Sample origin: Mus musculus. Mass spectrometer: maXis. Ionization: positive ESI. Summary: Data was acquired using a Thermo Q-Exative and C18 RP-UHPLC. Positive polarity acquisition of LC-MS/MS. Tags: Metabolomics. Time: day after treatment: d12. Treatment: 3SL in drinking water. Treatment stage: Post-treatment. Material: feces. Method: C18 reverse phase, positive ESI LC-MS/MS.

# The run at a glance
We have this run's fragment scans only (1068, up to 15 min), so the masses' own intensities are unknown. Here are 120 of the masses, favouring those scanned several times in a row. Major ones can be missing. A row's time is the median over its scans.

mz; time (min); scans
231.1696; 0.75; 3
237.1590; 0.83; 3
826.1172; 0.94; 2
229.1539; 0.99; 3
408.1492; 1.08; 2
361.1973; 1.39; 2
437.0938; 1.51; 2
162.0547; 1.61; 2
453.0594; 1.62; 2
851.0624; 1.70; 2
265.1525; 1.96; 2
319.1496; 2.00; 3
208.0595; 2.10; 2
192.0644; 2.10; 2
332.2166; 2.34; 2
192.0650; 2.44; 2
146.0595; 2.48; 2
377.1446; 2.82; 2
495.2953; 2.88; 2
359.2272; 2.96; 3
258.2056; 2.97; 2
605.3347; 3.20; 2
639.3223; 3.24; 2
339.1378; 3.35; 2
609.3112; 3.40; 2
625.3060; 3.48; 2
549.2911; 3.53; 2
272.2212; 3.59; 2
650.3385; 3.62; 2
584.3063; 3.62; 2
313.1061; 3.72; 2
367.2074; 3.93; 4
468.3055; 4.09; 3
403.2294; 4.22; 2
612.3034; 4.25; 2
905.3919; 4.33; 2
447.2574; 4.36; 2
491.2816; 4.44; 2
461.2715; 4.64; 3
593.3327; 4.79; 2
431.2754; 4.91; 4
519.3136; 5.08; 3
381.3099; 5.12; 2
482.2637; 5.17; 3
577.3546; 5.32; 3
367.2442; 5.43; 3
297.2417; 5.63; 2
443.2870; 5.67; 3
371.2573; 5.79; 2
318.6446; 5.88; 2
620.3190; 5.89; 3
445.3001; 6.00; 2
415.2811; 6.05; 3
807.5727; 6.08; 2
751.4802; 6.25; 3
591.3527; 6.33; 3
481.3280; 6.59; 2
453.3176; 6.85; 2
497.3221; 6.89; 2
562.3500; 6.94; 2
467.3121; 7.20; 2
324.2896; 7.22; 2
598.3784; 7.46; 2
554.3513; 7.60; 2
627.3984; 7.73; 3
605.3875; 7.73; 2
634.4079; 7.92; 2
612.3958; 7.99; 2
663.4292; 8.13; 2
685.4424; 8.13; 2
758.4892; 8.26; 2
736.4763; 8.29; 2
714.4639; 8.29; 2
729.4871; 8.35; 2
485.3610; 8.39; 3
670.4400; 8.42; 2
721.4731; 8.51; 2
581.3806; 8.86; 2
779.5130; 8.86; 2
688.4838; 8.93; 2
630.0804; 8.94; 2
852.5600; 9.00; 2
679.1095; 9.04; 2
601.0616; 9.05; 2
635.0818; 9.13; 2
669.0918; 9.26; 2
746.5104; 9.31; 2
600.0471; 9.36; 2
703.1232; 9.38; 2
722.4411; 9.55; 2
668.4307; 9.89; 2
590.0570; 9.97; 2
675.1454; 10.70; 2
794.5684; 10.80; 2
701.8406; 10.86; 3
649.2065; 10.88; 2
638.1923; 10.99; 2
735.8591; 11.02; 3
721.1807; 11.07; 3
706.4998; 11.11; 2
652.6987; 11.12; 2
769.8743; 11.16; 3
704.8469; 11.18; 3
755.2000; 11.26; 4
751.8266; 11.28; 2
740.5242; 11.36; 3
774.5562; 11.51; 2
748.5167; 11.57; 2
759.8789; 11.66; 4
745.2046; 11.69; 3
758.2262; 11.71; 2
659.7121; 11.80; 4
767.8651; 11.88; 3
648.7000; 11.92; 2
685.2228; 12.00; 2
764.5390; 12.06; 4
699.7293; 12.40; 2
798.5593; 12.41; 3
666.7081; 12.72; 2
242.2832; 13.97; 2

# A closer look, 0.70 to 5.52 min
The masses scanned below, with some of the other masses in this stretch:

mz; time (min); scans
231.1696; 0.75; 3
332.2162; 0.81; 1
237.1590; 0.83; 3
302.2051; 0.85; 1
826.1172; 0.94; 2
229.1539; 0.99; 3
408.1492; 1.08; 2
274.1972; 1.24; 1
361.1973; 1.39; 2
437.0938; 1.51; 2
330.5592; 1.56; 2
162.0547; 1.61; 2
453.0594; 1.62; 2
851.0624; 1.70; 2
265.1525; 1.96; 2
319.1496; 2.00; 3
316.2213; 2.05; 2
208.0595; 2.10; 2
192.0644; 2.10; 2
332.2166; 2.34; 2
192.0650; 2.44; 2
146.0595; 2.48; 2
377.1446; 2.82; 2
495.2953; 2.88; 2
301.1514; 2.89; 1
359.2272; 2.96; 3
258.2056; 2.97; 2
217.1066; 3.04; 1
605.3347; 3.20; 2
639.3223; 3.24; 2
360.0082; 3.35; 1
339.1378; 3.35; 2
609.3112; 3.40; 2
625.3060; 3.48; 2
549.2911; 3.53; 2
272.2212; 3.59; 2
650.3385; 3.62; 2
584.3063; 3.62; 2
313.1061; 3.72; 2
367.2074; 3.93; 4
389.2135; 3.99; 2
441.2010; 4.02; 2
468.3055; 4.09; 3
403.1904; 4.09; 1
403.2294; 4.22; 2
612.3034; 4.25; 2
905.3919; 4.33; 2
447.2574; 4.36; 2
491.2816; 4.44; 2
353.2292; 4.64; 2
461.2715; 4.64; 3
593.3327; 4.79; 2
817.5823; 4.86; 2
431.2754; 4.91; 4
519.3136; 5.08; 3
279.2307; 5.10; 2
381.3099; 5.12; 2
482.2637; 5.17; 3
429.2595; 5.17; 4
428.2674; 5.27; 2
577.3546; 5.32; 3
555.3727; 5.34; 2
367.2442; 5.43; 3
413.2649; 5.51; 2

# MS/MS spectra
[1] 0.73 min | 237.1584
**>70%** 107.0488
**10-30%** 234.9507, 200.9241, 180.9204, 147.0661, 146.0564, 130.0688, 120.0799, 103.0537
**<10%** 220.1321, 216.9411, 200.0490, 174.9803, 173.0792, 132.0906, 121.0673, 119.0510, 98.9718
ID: Ion C13H21N2O2+, likely [M+H]+ of C13H20N2O2; structure open. A better scan would help confirm this. Estimated probability 0.72.
Chance of each structure for C13H20N2O2 [M+H]+: N-(4-aminobutyl)-3-(4-hydroxyphenyl)propanimidic acid, NCCCCNC(=O)CCc1ccc(O)cc1: 0.18 | none of these: 0.82
Annotated peaks: 220.1321: C13H18NO2+ (loss of NH3) | 120.0799: C8H10N+ (loss of C5H11NO2) | 107.0488: C7H7O+ (loss of C6H14N2O) | 103.0537: C8H7+ (loss of C5H14N2O2)

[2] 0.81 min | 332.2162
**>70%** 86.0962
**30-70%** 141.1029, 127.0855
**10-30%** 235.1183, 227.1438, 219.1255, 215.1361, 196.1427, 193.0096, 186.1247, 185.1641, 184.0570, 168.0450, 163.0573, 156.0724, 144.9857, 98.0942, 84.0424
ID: Tentative composition C15H30N3O5+. A better scan would help confirm this. Estimated probability 0.61.
Annotated peaks: 196.1427: C10H18N3O+ (loss of C5H12O4) | 185.1641: C10H21N2O+ (loss of C5H9NO4) | 168.0450: C11H6NO+ | 141.1029: C7H13N2O+ (loss of C8H17NO4) | 127.0855: C6H11N2O+ | 86.0962: C5H12N+

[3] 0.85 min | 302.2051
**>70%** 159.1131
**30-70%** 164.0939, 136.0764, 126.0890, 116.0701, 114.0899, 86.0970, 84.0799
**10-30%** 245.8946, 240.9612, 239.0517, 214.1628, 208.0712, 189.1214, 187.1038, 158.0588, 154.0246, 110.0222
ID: Fragments with one fitting formula: 116.0701 C5H10NO2+, 86.0970 C5H12N+, 84.0799 C5H10N+.

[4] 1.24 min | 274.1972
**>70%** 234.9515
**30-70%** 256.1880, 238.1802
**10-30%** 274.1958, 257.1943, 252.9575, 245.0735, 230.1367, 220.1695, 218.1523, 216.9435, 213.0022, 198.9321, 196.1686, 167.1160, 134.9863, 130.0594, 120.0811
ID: No confident match or formula.

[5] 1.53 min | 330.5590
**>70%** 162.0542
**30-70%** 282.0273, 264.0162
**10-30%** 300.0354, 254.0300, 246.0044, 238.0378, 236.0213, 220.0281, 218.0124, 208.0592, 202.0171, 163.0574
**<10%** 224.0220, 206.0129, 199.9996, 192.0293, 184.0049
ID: No confident match or formula.

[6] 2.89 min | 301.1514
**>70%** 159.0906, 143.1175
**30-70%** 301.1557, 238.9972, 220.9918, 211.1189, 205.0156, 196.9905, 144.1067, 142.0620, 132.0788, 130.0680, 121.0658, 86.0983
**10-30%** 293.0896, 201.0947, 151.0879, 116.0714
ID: Tentative composition C15H22N2NaO3+. This ion alone may not settle the call.

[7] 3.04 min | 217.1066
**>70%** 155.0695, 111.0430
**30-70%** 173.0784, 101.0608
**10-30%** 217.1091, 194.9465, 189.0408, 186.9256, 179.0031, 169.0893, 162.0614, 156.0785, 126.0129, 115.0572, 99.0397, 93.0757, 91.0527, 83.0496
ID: Tentative composition C9H14N4NaO+.

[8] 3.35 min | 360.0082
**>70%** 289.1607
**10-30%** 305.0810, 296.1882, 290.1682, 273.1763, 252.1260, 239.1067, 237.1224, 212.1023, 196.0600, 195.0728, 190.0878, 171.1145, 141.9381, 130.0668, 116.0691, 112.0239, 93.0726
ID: Fragments with one fitting formula: 116.0691 C5H10NO2+.

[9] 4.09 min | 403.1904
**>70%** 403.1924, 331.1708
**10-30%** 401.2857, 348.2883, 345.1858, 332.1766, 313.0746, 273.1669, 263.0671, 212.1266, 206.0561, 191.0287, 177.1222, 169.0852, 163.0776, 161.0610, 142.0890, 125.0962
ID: Tentative composition C17H32NaO9+. A better scan would help confirm this.

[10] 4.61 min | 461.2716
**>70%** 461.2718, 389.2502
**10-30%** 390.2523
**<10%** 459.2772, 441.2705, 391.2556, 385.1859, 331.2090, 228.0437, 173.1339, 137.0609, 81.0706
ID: Ion C21H42NaO9+, likely [M+Na]+ of C21H42O9; structure open. Estimated probability 0.78.
Chance of each structure for C21H42O9 [M+Na]+: CC(O)COC(C)COC(C)COC(C)COC(C)COC(C)COCCC(=O)O: 0.24 | CC(O)COC(C)COC(C)COC(C)COC(C)COC(C)COC(C)C(=O)O (in silico): 0.11 | none of these: 0.65

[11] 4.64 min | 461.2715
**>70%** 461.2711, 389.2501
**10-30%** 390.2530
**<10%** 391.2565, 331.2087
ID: Ion C21H42NaO9+, likely [M+Na]+ of C21H42O9; structure open. Estimated probability 0.78.
Chance of each structure for C21H42O9 [M+Na]+: CC(O)COC(C)COC(C)COC(C)COC(C)COC(C)COCCC(=O)O: 0.24 | CC(O)COC(C)COC(C)COC(C)COC(C)COC(C)COC(C)C(=O)O (in silico): 0.11 | none of these: 0.65

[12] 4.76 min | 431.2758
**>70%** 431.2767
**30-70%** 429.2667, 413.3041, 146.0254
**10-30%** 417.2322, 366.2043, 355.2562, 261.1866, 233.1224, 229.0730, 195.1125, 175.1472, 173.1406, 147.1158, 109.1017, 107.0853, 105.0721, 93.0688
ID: Ion formula C24H40NaO5+; adduct and structure open. A better scan would help confirm this. Some main peaks are unassigned, so the spectrum may be mixed.

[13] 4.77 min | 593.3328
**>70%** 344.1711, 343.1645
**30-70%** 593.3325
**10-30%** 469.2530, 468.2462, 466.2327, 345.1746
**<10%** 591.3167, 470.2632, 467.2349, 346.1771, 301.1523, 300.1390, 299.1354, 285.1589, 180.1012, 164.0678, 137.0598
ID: Ion C33H45N4O6+, likely [M+H]+ of C33H44N4O6; structure open. Estimated probability 0.87. Likely class: Tetrapyrroles and derivatives.
Chance of each structure for C33H44N4O6 [M+H]+: CCC1=C(C)C(=O)NC1CC1=NC(=Cc2[nH]c(CC3NC(=O)C(CC)C3C)c(C)c2CCC(=O)O)C(CCC(=O)O)=C1C (in silico): 0.12 | CCC=C(C)C(Cc1[nH]c(C=C2N=C(CC3NC(=O)C(C)=C3CC)C(C)=C2CCC(=O)O)c(CCC(=O)O)c1C)NC=O: 0.04 | none of these: 0.84
Annotated peaks: 593.3325: precursor | 470.2632: C26H36N3O5+ (loss of C7H9NO) | 468.2462: C26H34N3O5+ (loss of C7H11NO) | 466.2327: C26H32N3O5+ (loss of C7H13NO) | 343.1645: C19H23N2O4+ | 299.1354: C12H19N4O5+

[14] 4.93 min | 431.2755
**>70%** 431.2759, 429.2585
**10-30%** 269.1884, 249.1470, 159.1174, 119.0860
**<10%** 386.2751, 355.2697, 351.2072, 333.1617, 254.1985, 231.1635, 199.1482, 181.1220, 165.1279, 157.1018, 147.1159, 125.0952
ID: Ion formula C24H40NaO5+; adduct and structure open. A better scan would help confirm this.

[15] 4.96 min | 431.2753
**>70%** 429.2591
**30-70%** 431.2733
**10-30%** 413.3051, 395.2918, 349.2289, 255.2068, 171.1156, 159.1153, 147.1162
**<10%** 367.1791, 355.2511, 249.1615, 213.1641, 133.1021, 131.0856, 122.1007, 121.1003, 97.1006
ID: Ion formula C24H40NaO5+; adduct and structure open. A better scan would help confirm this.

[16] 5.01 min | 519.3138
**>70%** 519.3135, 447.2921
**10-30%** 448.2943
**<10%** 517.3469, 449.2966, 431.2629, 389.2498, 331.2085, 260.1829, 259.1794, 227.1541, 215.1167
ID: Ion C24H48NaO10+, likely [M+Na]+ of C24H48O10; structure open. Estimated probability 0.85. Likely class: Carboxylic acids and derivatives.
Chance of each structure for C24H48O10 [M+Na]+: CC(O)COC(C)COC(C)COC(C)COC(C)COC(C)COC(C)COCCC(=O)O: 0.22 | CC(O)COC(C)COC(C)COC(C)COC(C)COC(C)COC(C)COC(C)C(=O)O (in silico): 0.04 | CCCCCCCOCCOCCOCCOCCOCCOCCOCCOCCC(=O)O: 0.03 | CC(CO)OCC(C)OCC(C)OCC(C)OCC(C)OCC(C)OCC(C)OCCC(=O)O (in silico): 0.03 | none of these: 0.68

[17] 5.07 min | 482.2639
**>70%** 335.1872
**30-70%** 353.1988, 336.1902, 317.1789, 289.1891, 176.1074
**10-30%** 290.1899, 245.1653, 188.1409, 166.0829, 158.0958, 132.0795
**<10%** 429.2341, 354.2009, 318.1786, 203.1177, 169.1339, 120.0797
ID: Fragments with one fitting formula: 158.0958 C11H12N+.

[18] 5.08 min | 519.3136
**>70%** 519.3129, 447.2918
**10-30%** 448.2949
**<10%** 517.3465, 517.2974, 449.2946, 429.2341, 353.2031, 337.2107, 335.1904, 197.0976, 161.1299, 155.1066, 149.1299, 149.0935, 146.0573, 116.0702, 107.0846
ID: Ion C24H48NaO10+, likely [M+Na]+ of C24H48O10; structure open. Estimated probability 0.79. Likely class: Carboxylic acids and derivatives. A better scan would help confirm this.
Chance of each structure for C24H48O10 [M+Na]+: CC(O)COC(C)COC(C)COC(C)COC(C)COC(C)COC(C)COCCC(=O)O: 0.16 | CC(O)COC(C)COC(C)COC(C)COC(C)COC(C)COC(C)COC(C)C(=O)O (in silico): 0.03 | none of these: 0.81

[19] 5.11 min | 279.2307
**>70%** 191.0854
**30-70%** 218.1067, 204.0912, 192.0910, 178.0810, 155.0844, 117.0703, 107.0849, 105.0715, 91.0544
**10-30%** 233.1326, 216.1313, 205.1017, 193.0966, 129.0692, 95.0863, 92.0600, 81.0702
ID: Ion formula C18H31O2+; adduct and structure open. A better scan would help confirm this. Some main peaks are unassigned, so the spectrum may be mixed.

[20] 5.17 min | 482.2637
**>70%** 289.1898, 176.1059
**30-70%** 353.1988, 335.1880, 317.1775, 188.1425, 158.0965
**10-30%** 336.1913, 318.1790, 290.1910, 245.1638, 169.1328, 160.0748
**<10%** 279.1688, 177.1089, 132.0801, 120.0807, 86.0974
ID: Fragments with one fitting formula: 158.0965 C11H12N+, 120.0807 C8H10N+, 86.0974 C5H12N+.

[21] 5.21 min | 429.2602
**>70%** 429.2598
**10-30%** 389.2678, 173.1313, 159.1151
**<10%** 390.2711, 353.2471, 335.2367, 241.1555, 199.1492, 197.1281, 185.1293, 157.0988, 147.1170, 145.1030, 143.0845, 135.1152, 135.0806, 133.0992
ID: Tentative composition C24H38NaO5+. Estimated probability 0.80.
Annotated peaks: 429.2598: precursor | 335.2367: C24H31O+ | 241.1555: C15H22NaO+ (loss of C9H16O4) | 199.1492: C15H19+ | 173.1313: C13H17+ | 147.1170: C11H15+ | 143.0845: C11H11+ | 135.0806: C9H11O+

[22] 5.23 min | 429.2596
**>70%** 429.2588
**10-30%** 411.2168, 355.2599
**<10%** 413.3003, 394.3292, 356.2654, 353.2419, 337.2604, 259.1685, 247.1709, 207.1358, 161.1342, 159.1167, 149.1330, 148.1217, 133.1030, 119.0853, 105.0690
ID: Mass differences fit C2H2O3 to 355.2599. Fragments with one fitting formula: 159.1167 C12H15+, 149.1330 C11H17+, 119.0853 C9H11+.

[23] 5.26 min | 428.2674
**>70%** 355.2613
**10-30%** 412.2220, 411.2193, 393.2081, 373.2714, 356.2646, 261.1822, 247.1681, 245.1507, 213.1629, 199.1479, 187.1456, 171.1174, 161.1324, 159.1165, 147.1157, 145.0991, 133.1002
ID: Fragments with one fitting formula: 171.1174 C13H15+, 161.1324 C12H17+, 159.1165 C12H15+.

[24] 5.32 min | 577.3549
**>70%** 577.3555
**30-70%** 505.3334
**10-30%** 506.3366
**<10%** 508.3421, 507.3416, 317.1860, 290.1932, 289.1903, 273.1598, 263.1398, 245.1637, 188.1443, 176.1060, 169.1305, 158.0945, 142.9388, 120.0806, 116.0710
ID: Tentative composition C40H46N2Na+. This ion alone may not settle the call.

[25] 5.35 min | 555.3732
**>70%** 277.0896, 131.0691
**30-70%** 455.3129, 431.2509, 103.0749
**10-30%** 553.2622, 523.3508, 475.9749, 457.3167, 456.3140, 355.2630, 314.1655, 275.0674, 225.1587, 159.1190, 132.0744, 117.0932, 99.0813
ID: Fragments with one fitting formula: 99.0813 C6H11O+.

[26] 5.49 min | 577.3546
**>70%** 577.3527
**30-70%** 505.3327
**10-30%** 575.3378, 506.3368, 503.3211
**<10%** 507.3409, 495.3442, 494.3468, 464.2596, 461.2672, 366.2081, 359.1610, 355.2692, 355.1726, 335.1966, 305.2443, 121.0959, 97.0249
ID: Tentative composition C40H46N2Na+. This ion alone may not settle the call.

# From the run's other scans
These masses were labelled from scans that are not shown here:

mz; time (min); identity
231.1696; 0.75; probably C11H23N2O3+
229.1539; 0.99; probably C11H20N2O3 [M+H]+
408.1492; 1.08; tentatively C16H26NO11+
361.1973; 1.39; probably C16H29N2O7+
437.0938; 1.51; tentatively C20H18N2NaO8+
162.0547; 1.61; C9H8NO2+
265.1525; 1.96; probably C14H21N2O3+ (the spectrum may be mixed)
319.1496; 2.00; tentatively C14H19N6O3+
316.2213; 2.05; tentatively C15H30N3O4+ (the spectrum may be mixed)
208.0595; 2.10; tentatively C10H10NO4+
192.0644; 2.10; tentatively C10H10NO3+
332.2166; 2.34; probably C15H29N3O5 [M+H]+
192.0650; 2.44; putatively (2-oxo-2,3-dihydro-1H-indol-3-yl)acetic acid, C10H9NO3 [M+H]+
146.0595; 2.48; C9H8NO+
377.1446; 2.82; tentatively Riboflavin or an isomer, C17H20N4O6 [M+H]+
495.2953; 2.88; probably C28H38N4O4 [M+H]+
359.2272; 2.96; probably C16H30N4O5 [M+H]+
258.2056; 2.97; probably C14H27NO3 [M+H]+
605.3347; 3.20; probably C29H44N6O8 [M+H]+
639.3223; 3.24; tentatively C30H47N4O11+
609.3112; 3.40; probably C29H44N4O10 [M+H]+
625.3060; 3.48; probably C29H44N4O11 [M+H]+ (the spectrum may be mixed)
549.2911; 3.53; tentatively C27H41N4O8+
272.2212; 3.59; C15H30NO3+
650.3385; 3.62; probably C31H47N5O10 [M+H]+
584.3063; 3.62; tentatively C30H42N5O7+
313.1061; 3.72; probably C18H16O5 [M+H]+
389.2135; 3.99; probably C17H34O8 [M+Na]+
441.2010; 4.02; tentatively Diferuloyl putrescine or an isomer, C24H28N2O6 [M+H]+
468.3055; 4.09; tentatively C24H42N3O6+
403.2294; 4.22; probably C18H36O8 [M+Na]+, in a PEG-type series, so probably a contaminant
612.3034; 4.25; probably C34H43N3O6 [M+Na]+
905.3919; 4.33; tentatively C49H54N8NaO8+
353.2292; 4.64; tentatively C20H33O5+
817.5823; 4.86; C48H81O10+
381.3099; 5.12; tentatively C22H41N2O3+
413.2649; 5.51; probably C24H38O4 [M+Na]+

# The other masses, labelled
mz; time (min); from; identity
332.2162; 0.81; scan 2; tentatively C15H30N3O5+
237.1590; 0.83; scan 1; probably C13H20N2O2 [M+H]+
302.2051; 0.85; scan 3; no label
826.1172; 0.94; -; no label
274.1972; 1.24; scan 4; no label
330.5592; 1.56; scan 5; no label
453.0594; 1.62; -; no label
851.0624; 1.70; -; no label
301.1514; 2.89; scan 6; tentatively C15H22N2NaO3+
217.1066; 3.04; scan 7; tentatively C9H14N4NaO+
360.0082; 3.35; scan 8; no label
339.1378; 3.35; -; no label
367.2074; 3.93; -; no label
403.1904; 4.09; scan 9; tentatively C17H32NaO9+
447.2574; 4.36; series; likely a PEG-type polymer or detergent, in a series 44.026 Da apart in neutral mass
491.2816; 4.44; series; likely a PEG-type polymer or detergent, in a series 44.026 Da apart in neutral mass
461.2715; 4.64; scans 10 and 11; probably C21H42O9 [M+Na]+
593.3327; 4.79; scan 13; probably C33H44N4O6 [M+H]+
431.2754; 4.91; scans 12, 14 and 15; probably C24H40NaO5+ (the spectrum may be mixed)
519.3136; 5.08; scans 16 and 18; probably C24H48O10 [M+Na]+
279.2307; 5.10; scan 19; probably C18H31O2+ (the spectrum may be mixed)
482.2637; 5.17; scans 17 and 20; no label
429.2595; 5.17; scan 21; tentatively C24H38NaO5+
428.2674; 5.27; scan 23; no label
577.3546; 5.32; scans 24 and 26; tentatively C40H46N2Na+
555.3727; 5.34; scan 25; no label
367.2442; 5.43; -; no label